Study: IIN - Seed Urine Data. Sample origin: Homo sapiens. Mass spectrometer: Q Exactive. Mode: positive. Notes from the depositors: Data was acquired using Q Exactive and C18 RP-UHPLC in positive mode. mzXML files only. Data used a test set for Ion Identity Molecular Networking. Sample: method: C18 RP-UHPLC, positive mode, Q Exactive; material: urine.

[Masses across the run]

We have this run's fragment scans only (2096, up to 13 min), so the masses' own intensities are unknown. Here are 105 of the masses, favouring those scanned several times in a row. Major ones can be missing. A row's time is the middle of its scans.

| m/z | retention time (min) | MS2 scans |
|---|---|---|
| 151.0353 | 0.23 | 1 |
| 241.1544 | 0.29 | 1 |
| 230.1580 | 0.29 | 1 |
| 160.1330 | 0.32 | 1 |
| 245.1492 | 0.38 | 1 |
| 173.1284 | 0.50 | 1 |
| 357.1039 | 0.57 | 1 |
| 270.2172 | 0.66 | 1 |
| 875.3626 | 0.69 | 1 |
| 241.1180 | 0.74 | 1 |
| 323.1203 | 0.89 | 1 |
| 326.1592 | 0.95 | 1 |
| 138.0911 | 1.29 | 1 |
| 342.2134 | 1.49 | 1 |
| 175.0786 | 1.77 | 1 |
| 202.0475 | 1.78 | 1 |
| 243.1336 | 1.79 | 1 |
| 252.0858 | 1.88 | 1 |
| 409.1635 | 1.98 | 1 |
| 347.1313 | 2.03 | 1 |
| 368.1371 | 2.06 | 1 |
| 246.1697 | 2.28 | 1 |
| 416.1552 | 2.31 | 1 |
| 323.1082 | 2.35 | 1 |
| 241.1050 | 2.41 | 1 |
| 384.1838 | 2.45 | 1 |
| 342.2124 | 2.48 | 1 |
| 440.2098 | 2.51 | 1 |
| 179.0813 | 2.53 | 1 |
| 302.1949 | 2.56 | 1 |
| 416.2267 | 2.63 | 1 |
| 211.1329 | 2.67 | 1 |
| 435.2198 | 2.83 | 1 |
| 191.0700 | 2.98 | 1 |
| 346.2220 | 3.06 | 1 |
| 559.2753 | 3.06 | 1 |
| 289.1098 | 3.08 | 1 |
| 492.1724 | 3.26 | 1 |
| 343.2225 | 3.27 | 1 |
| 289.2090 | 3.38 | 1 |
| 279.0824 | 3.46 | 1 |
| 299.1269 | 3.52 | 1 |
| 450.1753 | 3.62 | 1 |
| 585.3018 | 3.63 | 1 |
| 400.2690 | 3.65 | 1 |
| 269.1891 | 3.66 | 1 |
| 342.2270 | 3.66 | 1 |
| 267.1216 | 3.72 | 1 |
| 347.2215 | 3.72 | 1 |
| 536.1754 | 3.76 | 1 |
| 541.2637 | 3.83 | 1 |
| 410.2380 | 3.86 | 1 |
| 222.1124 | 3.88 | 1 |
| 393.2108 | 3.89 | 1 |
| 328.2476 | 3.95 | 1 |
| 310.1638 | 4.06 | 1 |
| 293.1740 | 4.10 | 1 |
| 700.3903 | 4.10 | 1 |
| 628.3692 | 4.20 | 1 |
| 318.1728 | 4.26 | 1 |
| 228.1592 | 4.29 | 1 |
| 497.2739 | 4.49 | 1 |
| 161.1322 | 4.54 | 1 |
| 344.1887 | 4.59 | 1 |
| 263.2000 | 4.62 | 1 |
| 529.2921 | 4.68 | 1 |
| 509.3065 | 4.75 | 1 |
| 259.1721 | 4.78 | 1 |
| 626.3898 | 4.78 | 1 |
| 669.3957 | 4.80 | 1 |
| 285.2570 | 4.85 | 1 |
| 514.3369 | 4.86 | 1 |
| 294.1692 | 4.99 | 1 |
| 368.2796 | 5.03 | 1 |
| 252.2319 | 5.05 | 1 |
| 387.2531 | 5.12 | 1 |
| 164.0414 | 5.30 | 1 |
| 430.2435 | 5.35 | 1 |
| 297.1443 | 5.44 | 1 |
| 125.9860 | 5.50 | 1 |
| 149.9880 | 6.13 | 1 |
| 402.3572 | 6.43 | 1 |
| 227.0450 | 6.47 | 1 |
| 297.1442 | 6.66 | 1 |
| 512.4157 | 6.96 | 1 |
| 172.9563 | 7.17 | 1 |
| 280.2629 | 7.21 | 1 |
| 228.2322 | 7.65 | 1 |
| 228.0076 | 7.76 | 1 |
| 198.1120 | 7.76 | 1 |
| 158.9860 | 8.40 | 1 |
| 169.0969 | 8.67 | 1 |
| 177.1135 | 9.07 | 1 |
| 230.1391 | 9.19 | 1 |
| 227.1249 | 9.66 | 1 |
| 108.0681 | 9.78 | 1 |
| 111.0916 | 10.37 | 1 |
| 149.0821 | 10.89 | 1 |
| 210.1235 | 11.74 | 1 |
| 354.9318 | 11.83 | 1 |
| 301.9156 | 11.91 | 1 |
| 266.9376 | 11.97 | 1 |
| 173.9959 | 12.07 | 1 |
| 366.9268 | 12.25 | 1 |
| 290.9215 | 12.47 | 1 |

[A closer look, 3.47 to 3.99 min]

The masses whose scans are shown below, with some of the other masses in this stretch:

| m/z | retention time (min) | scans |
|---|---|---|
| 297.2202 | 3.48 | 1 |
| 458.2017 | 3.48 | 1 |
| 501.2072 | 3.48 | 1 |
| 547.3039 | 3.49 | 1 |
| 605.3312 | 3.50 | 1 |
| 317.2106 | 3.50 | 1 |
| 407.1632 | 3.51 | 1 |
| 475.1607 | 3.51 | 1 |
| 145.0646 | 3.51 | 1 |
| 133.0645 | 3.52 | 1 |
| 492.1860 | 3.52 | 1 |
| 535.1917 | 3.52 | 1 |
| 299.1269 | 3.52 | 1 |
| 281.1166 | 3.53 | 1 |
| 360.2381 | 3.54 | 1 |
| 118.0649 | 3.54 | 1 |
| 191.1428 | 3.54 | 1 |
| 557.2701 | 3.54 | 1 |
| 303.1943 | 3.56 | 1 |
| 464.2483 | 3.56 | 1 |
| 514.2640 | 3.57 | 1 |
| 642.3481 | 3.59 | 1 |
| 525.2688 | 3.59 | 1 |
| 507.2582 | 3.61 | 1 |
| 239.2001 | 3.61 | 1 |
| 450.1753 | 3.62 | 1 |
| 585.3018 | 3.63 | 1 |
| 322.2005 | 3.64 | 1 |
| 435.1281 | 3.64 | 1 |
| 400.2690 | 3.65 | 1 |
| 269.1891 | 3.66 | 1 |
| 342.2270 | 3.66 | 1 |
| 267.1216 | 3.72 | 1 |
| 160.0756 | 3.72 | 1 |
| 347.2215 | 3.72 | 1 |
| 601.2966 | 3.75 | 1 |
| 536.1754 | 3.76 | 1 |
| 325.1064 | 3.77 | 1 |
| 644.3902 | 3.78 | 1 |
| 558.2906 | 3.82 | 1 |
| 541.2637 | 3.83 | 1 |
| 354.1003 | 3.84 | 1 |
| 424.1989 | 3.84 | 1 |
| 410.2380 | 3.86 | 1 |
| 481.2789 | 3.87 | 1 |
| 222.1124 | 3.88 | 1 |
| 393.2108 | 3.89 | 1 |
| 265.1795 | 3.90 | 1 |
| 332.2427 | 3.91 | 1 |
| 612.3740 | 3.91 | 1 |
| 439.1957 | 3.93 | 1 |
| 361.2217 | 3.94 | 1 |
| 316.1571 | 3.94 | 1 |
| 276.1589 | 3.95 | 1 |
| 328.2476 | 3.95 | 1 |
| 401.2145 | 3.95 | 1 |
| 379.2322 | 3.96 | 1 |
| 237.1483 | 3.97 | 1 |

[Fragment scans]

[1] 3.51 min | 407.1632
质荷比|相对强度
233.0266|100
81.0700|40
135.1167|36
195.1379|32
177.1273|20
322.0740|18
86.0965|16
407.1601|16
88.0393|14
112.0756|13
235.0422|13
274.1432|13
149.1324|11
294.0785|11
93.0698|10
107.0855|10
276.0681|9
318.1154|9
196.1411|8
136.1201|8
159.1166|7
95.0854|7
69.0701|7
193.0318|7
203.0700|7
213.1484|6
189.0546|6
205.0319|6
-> C20H27N2O5S+; most likely C20H26N2O5S as [M+H]+. No structure assigned. Class: Carboxylic acids and derivatives. A better scan would help confirm this.
Peak assignments: 69.0701: C5H9+; 81.0700: C6H9+; 86.0965: C5H12N+; 88.0393: C3H6NO2+; 93.0698: C7H9+; 95.0854: C7H11+; 107.0855: C8H11+; 112.0756: C6H10NO+; 135.1167: C10H15+; 149.1324: C11H17+; 159.1166: C12H15+; 177.1273: C12H17O+; 189.0546: C11H9O3+; 193.0318: C10H9O2S+; 195.1379: C12H19O2+; 203.0700: C12H11O3+; 205.0319: C11H9O2S+; 213.1484: C12H21O3+; 233.0266: C12H9O3S+; 235.0422: C12H11O3S+; 274.1432: C16H20NO3+; 276.0681: C14H14NO3S+; 294.0785: C14H16NO4S+; 318.1154: C17H20NO3S+ (loss of C3H7NO2); 322.0740: C15H16NO5S+ (loss of C5H11N); 407.1601: C20H27N2O5S+ precursor

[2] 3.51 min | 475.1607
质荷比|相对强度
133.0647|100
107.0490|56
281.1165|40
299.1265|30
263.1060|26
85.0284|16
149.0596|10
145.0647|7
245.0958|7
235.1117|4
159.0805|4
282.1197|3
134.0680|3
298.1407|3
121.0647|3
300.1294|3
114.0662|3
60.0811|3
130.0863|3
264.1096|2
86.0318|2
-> C24H27O10+; most likely C24H26O10 as [M+H]+. No structure assigned. Class: Lignan glycosides.
Peak assignments: 85.0284: C4H5O2+; 107.0490: C7H7O+; 133.0647: C9H9O+; 145.0647: C10H9O+; 149.0596: C9H9O2+; 235.1117: C17H15O+; 245.0958: C18H13O+; 263.1060: C18H15O2+; 281.1165: C18H17O3+; 299.1265: C18H19O4+
Chance of each structure for C24H26O10 [M+H]+: Enterolactone 3''-glucuronide, O=C1OCC(Cc2cccc(OC3OC(C(=O)O)C(O)C(O)C3O)c2)C1Cc1cccc(O)c1 0.36; Enterolactone 3'-glucuronide, O=C1OCC(Cc2cccc(O)c2)C1Cc1cccc(OC2OC(C(=O)O)C(O)C(O)C2O)c1 0.32; none of these 0.32

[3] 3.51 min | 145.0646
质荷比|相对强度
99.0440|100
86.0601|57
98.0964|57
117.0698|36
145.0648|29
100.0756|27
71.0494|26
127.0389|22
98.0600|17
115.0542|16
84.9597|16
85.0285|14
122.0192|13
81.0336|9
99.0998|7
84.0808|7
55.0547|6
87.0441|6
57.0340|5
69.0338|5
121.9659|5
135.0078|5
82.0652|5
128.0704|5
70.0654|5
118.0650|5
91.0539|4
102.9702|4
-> Tentative composition C10H9O+. Much of the strong signal is not assigned to this ion.

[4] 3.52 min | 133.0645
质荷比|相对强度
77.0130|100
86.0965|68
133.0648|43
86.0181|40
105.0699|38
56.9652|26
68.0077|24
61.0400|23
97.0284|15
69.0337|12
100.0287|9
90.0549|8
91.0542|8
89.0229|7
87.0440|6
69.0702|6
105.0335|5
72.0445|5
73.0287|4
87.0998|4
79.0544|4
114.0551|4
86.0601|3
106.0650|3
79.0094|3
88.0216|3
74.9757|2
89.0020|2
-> Mass differences fit CO to 105.0699. Low-mass fragments fit 105.0699 C8H9+, 91.0542 C7H7+, 86.0965 C5H12N+, 69.0702 C5H9+, 69.0337 C4H5O+. Possible markers: 86.0965 (leucine or isoleucine immonium).

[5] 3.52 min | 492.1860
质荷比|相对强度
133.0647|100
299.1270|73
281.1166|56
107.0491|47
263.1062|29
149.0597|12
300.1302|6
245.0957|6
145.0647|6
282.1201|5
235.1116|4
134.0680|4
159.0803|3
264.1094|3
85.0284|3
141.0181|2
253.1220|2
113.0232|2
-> Appears at about the same time as scan 2, and together they fit one molecule, C24H26O10, as [M+H]+ there and [M+NH4]+ here. [M+NH4]+ of C24H26O10; a weak lead is Enterolactone 3''-glucuronide, O=C1OCC(Cc2cccc(OC3OC(C(=O)O)C(O)C(O)C3O)c2)C1Cc1cccc(O)c1 or something close to it. Class: Lignan glycosides.
Peak assignments: 107.0491: C7H7O+; 133.0647: C9H9O+; 145.0647: C10H9O+; 149.0597: C9H9O2+; 235.1116: C17H15O+; 245.0957: C18H13O+; 263.1062: C18H15O2+; 281.1166: C18H17O3+; 299.1270: C18H19O4+
Chance of each structure for C24H26O10 [M+NH4]+: Enterolactone 3''-glucuronide, O=C1OCC(Cc2cccc(OC3OC(C(=O)O)C(O)C(O)C3O)c2)C1Cc1cccc(O)c1 0.26; Enterolactone 3'-glucuronide, O=C1OCC(Cc2cccc(O)c2)C1Cc1cccc(OC2OC(C(=O)O)C(O)C(O)C2O)c1 0.24; none of these 0.50

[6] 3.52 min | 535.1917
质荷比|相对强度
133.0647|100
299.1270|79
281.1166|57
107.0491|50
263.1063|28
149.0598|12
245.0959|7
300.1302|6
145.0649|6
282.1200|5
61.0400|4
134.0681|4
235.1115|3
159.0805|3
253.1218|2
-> Candidate ion formulas, none certain: C25H31N2O11+, score 0.48. Low-mass fragments fit 107.0491 C7H7O+.

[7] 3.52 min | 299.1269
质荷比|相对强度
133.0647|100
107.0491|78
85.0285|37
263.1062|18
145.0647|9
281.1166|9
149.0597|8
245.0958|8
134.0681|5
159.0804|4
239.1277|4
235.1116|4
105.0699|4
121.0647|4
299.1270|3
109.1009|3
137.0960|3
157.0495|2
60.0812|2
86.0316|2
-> [M+H]+, C18H18O4, O=C1OCC(Cc2cccc(O)c2)C1Cc1cccc(O)c1, Enterolactone [level 2]. Belongs to Furanoid lignans.
Peak assignments: 105.0699: C8H9+; 107.0491: C7H7O+ from *Cc1cccc(O)c1; 121.0647: C8H9O+; 133.0647: C9H9O+; 145.0647: C10H9O+; 149.0597: C9H9O2+; 159.0804: C11H11O+; 235.1116: C17H15O+ (loss of CH2O2 + H2O); 245.0958: C18H13O+ (loss of 3 H2O); 263.1062: C18H15O2+ (loss of 2 H2O); 281.1166: C18H17O3+ (loss of H2O); 299.1270: C18H19O4+ precursor

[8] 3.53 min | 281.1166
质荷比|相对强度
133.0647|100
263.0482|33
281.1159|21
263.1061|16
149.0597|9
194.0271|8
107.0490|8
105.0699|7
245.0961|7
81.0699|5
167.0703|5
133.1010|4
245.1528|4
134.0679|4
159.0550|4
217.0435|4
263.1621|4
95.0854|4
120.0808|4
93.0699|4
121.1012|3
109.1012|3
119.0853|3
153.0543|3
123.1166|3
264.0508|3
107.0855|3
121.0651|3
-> Elutes with scan 7, and together they fit one molecule, C18H18O4, as [M+H]+ there and [M+H-H2O]+ here. So this ion is probably C18H17O3+.
Peak assignments: 81.0699: C6H9+; 105.0699: C8H9+; 107.0490: C7H7O+; 133.0647: C9H9O+; 133.1010: C10H13+; 149.0597: C9H9O2+; 167.0703: C9H11O3+; 245.0961: C18H13O+ (loss of 2 H2O); 263.1061: C18H15O2+ (loss of H2O); 281.1159: C18H17O3+ precursor

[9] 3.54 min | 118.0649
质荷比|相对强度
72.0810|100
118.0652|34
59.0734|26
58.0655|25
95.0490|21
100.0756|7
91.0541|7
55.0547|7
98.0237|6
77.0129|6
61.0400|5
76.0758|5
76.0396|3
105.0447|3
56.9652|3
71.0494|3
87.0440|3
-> Tentative composition C8H8N+.

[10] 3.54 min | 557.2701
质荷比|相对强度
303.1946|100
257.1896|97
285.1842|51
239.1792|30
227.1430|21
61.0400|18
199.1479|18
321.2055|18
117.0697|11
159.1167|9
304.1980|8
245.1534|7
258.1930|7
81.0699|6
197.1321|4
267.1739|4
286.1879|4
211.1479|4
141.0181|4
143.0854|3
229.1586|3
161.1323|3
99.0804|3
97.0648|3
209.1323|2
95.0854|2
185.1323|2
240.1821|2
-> Candidate ion formulas, none certain: C26H41N2O11+, score 0.36. Low-mass fragments fit 159.1167 C12H15+, 117.0697 C9H9+, 81.0699 C6H9+.

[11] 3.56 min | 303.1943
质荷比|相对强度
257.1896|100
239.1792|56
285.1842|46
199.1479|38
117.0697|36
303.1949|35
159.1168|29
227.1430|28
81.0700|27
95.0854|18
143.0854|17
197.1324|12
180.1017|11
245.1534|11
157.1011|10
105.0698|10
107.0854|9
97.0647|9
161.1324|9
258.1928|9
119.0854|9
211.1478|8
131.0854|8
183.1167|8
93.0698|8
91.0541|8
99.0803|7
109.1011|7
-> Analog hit: Damsin | C=C1C(=O)OC2C1CCC(C)C1CCC(=O)C12C | [M+H]+ | delta +54.0470 | +C4H6. Ion C19H27O3+, neutral C19H26O3. The link is tentative.
Peak assignments: 81.0700: C6H9+; 91.0541: C7H7+; 93.0698: C7H9+; 95.0854: C7H11+; 97.0647: C6H9O+; 105.0698: C8H9+; 107.0854: C8H11+; 117.0697: C9H9+; 119.0854: C9H11+; 131.0854: C10H11+; 143.0854: C11H11+; 157.1011: C12H13+; 159.1168: C12H15+; 161.1324: C12H17+; 183.1167: C14H15+; 197.1324: C15H17+; 199.1479: C15H19+; 211.1478: C16H19+ (loss of C3H8O3); 227.1430: C16H19O+ (loss of C3H8O2); 239.1792: C18H23+ (loss of CH2O2 + H2O); 245.1534: C16H21O2+ (loss of C3H6O); 257.1896: C18H25O+ (loss of CH2O2); 285.1842: C19H25O2+ (loss of H2O); 303.1949: C19H27O3+ precursor

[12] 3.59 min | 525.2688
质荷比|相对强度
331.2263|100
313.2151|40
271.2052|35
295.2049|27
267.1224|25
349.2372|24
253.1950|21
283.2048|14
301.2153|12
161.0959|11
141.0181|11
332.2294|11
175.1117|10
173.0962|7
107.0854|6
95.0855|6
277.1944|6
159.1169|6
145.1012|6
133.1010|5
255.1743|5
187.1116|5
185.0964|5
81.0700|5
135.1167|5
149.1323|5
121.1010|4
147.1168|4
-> C27H41O10+; most likely C27H40O10 as [M+H]+. No structure assigned. Class: Steroids and steroid derivatives.
Peak assignments: 81.0700: C6H9+; 95.0855: C7H11+; 107.0854: C8H11+; 121.1010: C9H13+; 133.1010: C10H13+; 135.1167: C10H15+; 141.0181: C6H5O4+; 145.1012: C11H13+; 147.1168: C11H15+; 149.1323: C11H17+; 159.1169: C12H15+; 161.0959: C11H13O+; 173.0962: C12H13O+; 175.1117: C12H15O+; 185.0964: C13H13O+; 187.1116: C13H15O+; 253.1950: C19H25+; 255.1743: C18H23O+; 267.1224: C14H19O5+; 271.2052: C19H27O+; 277.1944: C21H25+; 283.2048: C20H27O+; 295.2049: C21H27O+; 301.2153: C20H29O2+; 313.2151: C21H29O2+; 331.2263: C21H31O3+; 349.2372: C21H33O4+
Chance of each structure: CC12CC(=O)C3C(CCC4CC(OC5OC(C(=O)O)C(O)C(O)C5O)CCC43C)C1CCC2C(=O)CO as [M+H]+ 0.17; Cortolone-3-glucuronide, CC12CC(OC3OC(C(=O)O)C(O)C(O)C3O)CCC1CCC1C2C(=O)CC2(C)C1CCC2(O)C(O)CO as [M+H-H2O]+ 0.11; CC12CC(=O)C3C(CCC4CC(O)CCC43C)C1CCC2C(=O)COC1OC(C(=O)O)C(O)C(O)C1O as [M+H]+ 0.10; none of these 0.62

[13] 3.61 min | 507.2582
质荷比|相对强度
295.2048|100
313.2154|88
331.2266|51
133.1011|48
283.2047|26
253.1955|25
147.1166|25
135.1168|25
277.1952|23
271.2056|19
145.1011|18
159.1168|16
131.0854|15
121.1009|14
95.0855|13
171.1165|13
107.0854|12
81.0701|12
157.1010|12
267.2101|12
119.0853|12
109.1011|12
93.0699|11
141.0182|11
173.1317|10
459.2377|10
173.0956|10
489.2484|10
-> Appears at about the same time as scan 12, and the two masses fit one molecule, C27H40O10, as [M+H]+ there and [M+H-H2O]+ here. The ion is then C27H39O9+.
Peak assignments: 81.0701: C6H9+; 93.0699: C7H9+; 95.0855: C7H11+; 107.0854: C8H11+; 109.1011: C8H13+; 119.0853: C9H11+; 121.1009: C9H13+; 131.0854: C10H11+; 133.1011: C10H13+; 135.1168: C10H15+; 141.0182: C6H5O4+; 145.1011: C11H13+; 147.1166: C11H15+; 157.1010: C12H13+; 159.1168: C12H15+; 171.1165: C13H15+; 173.0956: C12H13O+; 173.1317: C13H17+; 253.1955: C19H25+; 267.2101: C20H27+; 271.2056: C19H27O+; 277.1952: C21H25+; 283.2047: C20H27O+; 295.2048: C21H27O+; 313.2154: C21H29O2+; 331.2266: C21H31O3+; 459.2377: C26H35O7+ (loss of CH4O2); 489.2484: C27H37O8+ (loss of H2O)

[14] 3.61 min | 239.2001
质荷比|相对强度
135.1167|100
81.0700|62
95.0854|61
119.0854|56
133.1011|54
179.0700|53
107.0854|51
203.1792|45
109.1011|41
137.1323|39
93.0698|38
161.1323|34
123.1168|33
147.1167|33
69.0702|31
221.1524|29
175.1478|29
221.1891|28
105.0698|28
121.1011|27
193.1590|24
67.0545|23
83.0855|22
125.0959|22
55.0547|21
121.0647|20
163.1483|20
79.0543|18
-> Ion formula C15H27O2+; adduct and structure open.
Peak assignments: 55.0547: C4H7+; 67.0545: C5H7+; 69.0702: C5H9+; 79.0543: C6H7+; 81.0700: C6H9+; 83.0855: C6H11+; 93.0698: C7H9+; 95.0854: C7H11+; 105.0698: C8H9+; 107.0854: C8H11+; 109.1011: C8H13+; 119.0854: C9H11+; 121.0647: C8H9O+; 121.1011: C9H13+; 123.1168: C9H15+; 125.0959: C8H13O+; 135.1167: C10H15+; 137.1323: C10H17+; 161.1323: C12H17+; 163.1483: C12H19+ (loss of C3H8O2); 175.1478: C13H19+; 193.1590: C13H21O+ (loss of C2H6O); 203.1792: C15H23+ (loss of 2 H2O); 221.1891: C15H25O+ (loss of H2O)

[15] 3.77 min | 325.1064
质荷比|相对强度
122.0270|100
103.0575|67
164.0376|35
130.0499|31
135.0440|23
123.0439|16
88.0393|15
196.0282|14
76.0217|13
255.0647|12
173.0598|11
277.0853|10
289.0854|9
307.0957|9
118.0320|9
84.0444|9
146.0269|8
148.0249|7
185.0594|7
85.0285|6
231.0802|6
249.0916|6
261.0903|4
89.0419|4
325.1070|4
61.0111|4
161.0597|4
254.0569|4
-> Ion formula C19H17O5+; adduct and structure open. A better scan would help confirm this. Much of the strong signal is not assigned to this ion.

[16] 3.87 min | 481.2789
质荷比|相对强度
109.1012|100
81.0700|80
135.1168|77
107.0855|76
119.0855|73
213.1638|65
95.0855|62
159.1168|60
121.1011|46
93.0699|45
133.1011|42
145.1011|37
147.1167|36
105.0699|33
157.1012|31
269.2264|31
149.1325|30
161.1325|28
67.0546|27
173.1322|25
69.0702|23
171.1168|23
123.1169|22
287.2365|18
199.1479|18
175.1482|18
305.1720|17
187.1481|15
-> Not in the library, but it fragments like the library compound (C=C1C(OC2OC(CO)C(O)C(O)C2O)CC2C(C)(C)C(O)CCC2(C)C1CCC(C)=CCO) offset by -4.0313 = -H4. Ion C26H41O8+, neutral C26H40O8. Suggests four fewer hydrogens (two more double bonds or rings). The link is tentative.
Peak assignments: 67.0546: C5H7+; 69.0702: C5H9+; 81.0700: C6H9+; 93.0699: C7H9+; 95.0855: C7H11+; 105.0699: C8H9+; 107.0855: C8H11+; 109.1012: C8H13+; 119.0855: C9H11+; 121.1011: C9H13+; 123.1169: C9H15+; 133.1011: C10H13+; 135.1168: C10H15+; 145.1011: C11H13+; 147.1167: C11H15+; 149.1325: C11H17+; 157.1012: C12H13+; 159.1168: C12H15+; 161.1325: C12H17+; 171.1168: C13H15+; 173.1322: C13H17+; 175.1482: C13H19+; 187.1481: C14H19+; 199.1479: C15H19+; 213.1638: C16H21+; 269.2264: C20H29+

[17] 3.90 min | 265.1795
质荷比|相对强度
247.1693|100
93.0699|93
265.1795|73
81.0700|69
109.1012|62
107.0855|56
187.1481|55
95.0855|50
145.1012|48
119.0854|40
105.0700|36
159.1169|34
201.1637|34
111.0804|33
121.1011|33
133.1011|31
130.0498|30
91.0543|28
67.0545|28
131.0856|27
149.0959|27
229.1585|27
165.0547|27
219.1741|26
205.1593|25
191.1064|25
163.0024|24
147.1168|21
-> Ion formula C16H25O3+; adduct and structure open.
Peak assignments: 67.0545: C5H7+; 81.0700: C6H9+; 91.0543: C7H7+; 93.0699: C7H9+; 95.0855: C7H11+; 105.0700: C8H9+; 107.0855: C8H11+; 109.1012: C8H13+; 111.0804: C7H11O+; 119.0854: C9H11+; 121.1011: C9H13+; 131.0856: C10H11+; 133.1011: C10H13+; 145.1012: C11H13+; 147.1168: C11H15+; 149.0959: C10H13O+; 159.1169: C12H15+; 165.0547: C9H9O3+; 187.1481: C14H19+ (loss of C2H6O3); 191.1064: C12H15O2+ (loss of C4H10O); 201.1637: C15H21+ (loss of CH2O2 + H2O); 205.1593: C14H21O+ (loss of C2H4O2); 219.1741: C15H23O+ (loss of CH2O2); 229.1585: C16H21O+ (loss of 2 H2O); 247.1693: C16H23O2+ (loss of H2O); 265.1795: C16H25O3+ precursor

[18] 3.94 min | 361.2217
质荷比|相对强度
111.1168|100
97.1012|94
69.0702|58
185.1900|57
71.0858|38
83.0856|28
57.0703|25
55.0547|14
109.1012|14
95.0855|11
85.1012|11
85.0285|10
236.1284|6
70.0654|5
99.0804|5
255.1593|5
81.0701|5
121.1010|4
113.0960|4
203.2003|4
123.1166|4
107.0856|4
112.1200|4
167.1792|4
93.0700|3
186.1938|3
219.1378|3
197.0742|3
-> Ion formula C18H33O7+; adduct and structure open.
Peak assignments: 55.0547: C4H7+; 57.0703: C4H9+; 69.0702: C5H9+; 71.0858: C5H11+; 81.0701: C6H9+; 83.0856: C6H11+; 85.0285: C4H5O2+; 85.1012: C6H13+; 95.0855: C7H11+; 97.1012: C7H13+; 99.0804: C6H11O+; 109.1012: C8H13+; 111.1168: C8H15+; 113.0960: C7H13O+; 121.1010: C9H13+; 185.1900: C12H25O+; 203.2003: C12H27O2+; 255.1593: C14H23O4+

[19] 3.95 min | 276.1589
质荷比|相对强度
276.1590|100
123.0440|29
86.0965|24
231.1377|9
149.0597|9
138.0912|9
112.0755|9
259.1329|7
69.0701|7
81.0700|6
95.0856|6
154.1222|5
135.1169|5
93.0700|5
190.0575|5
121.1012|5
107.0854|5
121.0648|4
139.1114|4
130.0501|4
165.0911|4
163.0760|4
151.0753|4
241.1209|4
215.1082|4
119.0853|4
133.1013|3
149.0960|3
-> Ion formula C16H22NO3+; adduct and structure open.
Peak assignments: 69.0701: C5H9+; 81.0700: C6H9+; 86.0965: C5H12N+; 93.0700: C7H9+; 95.0856: C7H11+; 107.0854: C8H11+; 112.0755: C6H10NO+; 119.0853: C9H11+; 121.0648: C8H9O+; 121.1012: C9H13+; 123.0440: C7H7O2+; 130.0501: C5H8NO3+; 133.1013: C10H13+; 135.1169: C10H15+; 138.0912: C8H12NO+; 139.1114: C9H15O+; 149.0597: C9H9O2+; 149.0960: C10H13O+; 151.0753: C9H11O2+; 154.1222: C9H16NO+; 163.0760: C10H11O2+; 165.0911: C10H13O2+; 231.1377: C15H19O2+ (loss of CH3NO); 259.1329: C16H19O3+ (loss of NH3); 276.1590: C16H22NO3+ precursor

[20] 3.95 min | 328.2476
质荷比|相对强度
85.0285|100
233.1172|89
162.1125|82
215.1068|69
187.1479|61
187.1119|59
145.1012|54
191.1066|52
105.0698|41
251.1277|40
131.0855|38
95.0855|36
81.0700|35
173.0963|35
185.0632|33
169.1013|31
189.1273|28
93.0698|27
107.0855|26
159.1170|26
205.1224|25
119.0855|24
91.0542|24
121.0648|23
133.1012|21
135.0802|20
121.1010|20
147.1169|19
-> Ion formula C18H34NO4+; adduct and structure open.
Peak assignments: 81.0700: C6H9+; 85.0285: C4H5O2+; 91.0542: C7H7+; 93.0698: C7H9+; 95.0855: C7H11+; 105.0698: C8H9+; 107.0855: C8H11+; 119.0855: C9H11+; 121.0648: C8H9O+; 121.1010: C9H13+; 131.0855: C10H11+; 133.1012: C10H13+; 135.0802: C9H11O+; 145.1012: C11H13+; 147.1169: C11H15+; 159.1170: C12H15+; 162.1125: C7H16NO3+; 169.1013: C13H13+; 173.0963: C12H13O+

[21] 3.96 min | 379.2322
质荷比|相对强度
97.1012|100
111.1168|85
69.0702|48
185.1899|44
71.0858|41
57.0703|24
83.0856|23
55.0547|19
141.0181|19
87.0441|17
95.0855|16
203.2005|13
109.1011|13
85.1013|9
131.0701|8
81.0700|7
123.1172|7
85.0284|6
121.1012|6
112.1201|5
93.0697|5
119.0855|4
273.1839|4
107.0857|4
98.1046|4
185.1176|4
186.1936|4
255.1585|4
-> C18H35O8+; most likely C18H34O8 as [M+H]+. No structure assigned.
Peak assignments: 55.0547: C4H7+; 57.0703: C4H9+; 69.0702: C5H9+; 71.0858: C5H11+; 81.0700: C6H9+; 83.0856: C6H11+; 85.0284: C4H5O2+; 85.1013: C6H13+; 87.0441: C4H7O2+; 93.0697: C7H9+; 95.0855: C7H11+; 97.1012: C7H13+; 107.0857: C8H11+; 109.1011: C8H13+; 111.1168: C8H15+; 119.0855: C9H11+; 121.1012: C9H13+; 123.1172: C9H15+; 131.0701: C6H11O3+; 141.0181: C6H5O4+; 185.1899: C12H25O+; 203.2005: C12H27O2+

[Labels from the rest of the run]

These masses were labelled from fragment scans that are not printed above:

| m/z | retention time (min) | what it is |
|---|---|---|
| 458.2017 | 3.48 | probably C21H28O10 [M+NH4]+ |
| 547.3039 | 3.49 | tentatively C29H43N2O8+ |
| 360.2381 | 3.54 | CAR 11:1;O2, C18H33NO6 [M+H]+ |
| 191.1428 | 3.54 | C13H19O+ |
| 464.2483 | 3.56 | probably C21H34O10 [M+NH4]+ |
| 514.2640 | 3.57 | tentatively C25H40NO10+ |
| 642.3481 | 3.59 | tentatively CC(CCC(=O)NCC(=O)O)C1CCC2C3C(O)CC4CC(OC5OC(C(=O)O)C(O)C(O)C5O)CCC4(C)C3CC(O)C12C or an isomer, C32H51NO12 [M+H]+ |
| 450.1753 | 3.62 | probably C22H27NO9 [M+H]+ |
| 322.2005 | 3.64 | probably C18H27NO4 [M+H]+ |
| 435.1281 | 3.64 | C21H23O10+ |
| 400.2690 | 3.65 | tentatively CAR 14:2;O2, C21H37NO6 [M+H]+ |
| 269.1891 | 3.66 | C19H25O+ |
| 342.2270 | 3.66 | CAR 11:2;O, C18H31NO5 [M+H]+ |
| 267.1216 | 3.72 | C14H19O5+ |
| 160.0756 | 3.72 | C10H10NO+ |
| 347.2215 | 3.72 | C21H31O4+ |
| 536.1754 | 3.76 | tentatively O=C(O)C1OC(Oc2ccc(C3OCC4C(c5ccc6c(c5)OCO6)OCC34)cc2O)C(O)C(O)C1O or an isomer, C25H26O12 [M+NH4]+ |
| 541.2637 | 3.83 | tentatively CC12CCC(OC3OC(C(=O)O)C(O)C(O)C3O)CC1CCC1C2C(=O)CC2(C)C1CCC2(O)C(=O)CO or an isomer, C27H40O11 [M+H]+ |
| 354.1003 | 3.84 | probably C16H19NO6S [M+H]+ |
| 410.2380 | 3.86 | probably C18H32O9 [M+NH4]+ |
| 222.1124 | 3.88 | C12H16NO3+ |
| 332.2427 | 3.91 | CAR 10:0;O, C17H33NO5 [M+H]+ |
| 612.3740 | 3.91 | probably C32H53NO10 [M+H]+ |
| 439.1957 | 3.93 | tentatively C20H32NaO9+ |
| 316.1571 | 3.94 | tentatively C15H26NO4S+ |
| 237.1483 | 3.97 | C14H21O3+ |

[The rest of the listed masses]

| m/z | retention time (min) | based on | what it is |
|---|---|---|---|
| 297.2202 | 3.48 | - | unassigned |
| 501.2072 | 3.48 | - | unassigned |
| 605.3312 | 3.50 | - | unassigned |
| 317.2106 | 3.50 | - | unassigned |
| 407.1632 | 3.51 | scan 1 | probably C20H26N2O5S [M+H]+ |
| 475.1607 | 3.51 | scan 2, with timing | probably [M+H]+ of the molecule that gives 492.1860 (tentatively Enterolactone 3''-glucuronide or an isomer) |
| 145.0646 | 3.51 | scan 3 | tentatively C10H9O+ (the spectrum may be mixed) |
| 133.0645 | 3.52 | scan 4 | unassigned |
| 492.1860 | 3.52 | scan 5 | tentatively Enterolactone 3''-glucuronide or an isomer, C24H26O10 [M+NH4]+ |
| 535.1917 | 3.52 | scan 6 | unassigned |
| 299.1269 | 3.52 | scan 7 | putatively Enterolactone, C18H18O4 [M+H]+ |
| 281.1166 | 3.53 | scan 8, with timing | probably [M+H-H2O]+ of the molecule that gives 299.1269 (putatively Enterolactone) |
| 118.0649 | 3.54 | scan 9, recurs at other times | tentatively C8H8N+ (perhaps background, or a peak's tail) |
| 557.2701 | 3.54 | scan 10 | unassigned |
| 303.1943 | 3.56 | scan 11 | probably C19H26O3 [M+H]+ |
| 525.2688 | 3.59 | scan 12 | probably C27H40O10 [M+H]+ |
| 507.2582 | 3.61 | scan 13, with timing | probably [M+H-H2O]+ of the molecule that gives 525.2688 (C27H40O10) |
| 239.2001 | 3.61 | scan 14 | C15H27O2+ |
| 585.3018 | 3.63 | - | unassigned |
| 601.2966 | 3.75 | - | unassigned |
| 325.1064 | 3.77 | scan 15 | probably C19H17O5+ (the spectrum may be mixed) |
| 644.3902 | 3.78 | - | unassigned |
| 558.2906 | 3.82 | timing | probably [M+NH4]+ of the molecule that gives 541.2637 (C27H40O11) |
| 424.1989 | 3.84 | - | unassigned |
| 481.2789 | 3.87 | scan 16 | C26H41O8+ |
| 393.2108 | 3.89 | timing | probably [M+H]+ of the molecule that gives 410.2380 (C18H32O9) |
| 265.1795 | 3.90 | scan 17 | C16H25O3+ |
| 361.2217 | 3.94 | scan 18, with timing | probably [M+H-H2O]+ of the molecule that gives 379.2322 (C18H34O8) |
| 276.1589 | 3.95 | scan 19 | C16H22NO3+ |
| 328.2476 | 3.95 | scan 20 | C18H34NO4+ |
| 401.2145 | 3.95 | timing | probably [M+Na]+ of the molecule that gives 379.2322 (C18H34O8) |
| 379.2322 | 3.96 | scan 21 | probably C18H34O8 [M+H]+ |

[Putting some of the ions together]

- At 3.52 min, 2 masses probably come from one molecule, tentatively Enterolactone 3''-glucuronide or an isomer (C24H26O10): 492.1860 [M+NH4]+ and 475.1607 [M+H]+.
- At 3.52 min, 2 masses probably come from one molecule, putatively Enterolactone (C18H18O4): 299.1269 [M+H]+ and 281.1166 [M+H-H2O]+.
- At 3.59 min, 2 masses probably come from one molecule, C27H40O10: 525.2688 [M+H]+ and 507.2582 [M+H-H2O]+.
- At 3.83 min, 2 masses probably come from one molecule, tentatively CC12CCC(OC3OC(C(=O)O)C(O)C(O)C3O)CC1CCC1C2C(=O)CC2(C)C1CCC2(O)C(=O)CO or an isomer (C27H40O11): 541.2637 [M+H]+ and 558.2906 [M+NH4]+.
- At 3.86 min, 2 masses probably come from one molecule, C18H32O9: 410.2380 [M+NH4]+ and 393.2108 [M+H]+.
- At 3.96 min, 3 masses probably come from one molecule, C18H34O8: 379.2322 [M+H]+, 401.2145 [M+Na]+ and 361.2217 [M+H-H2O]+.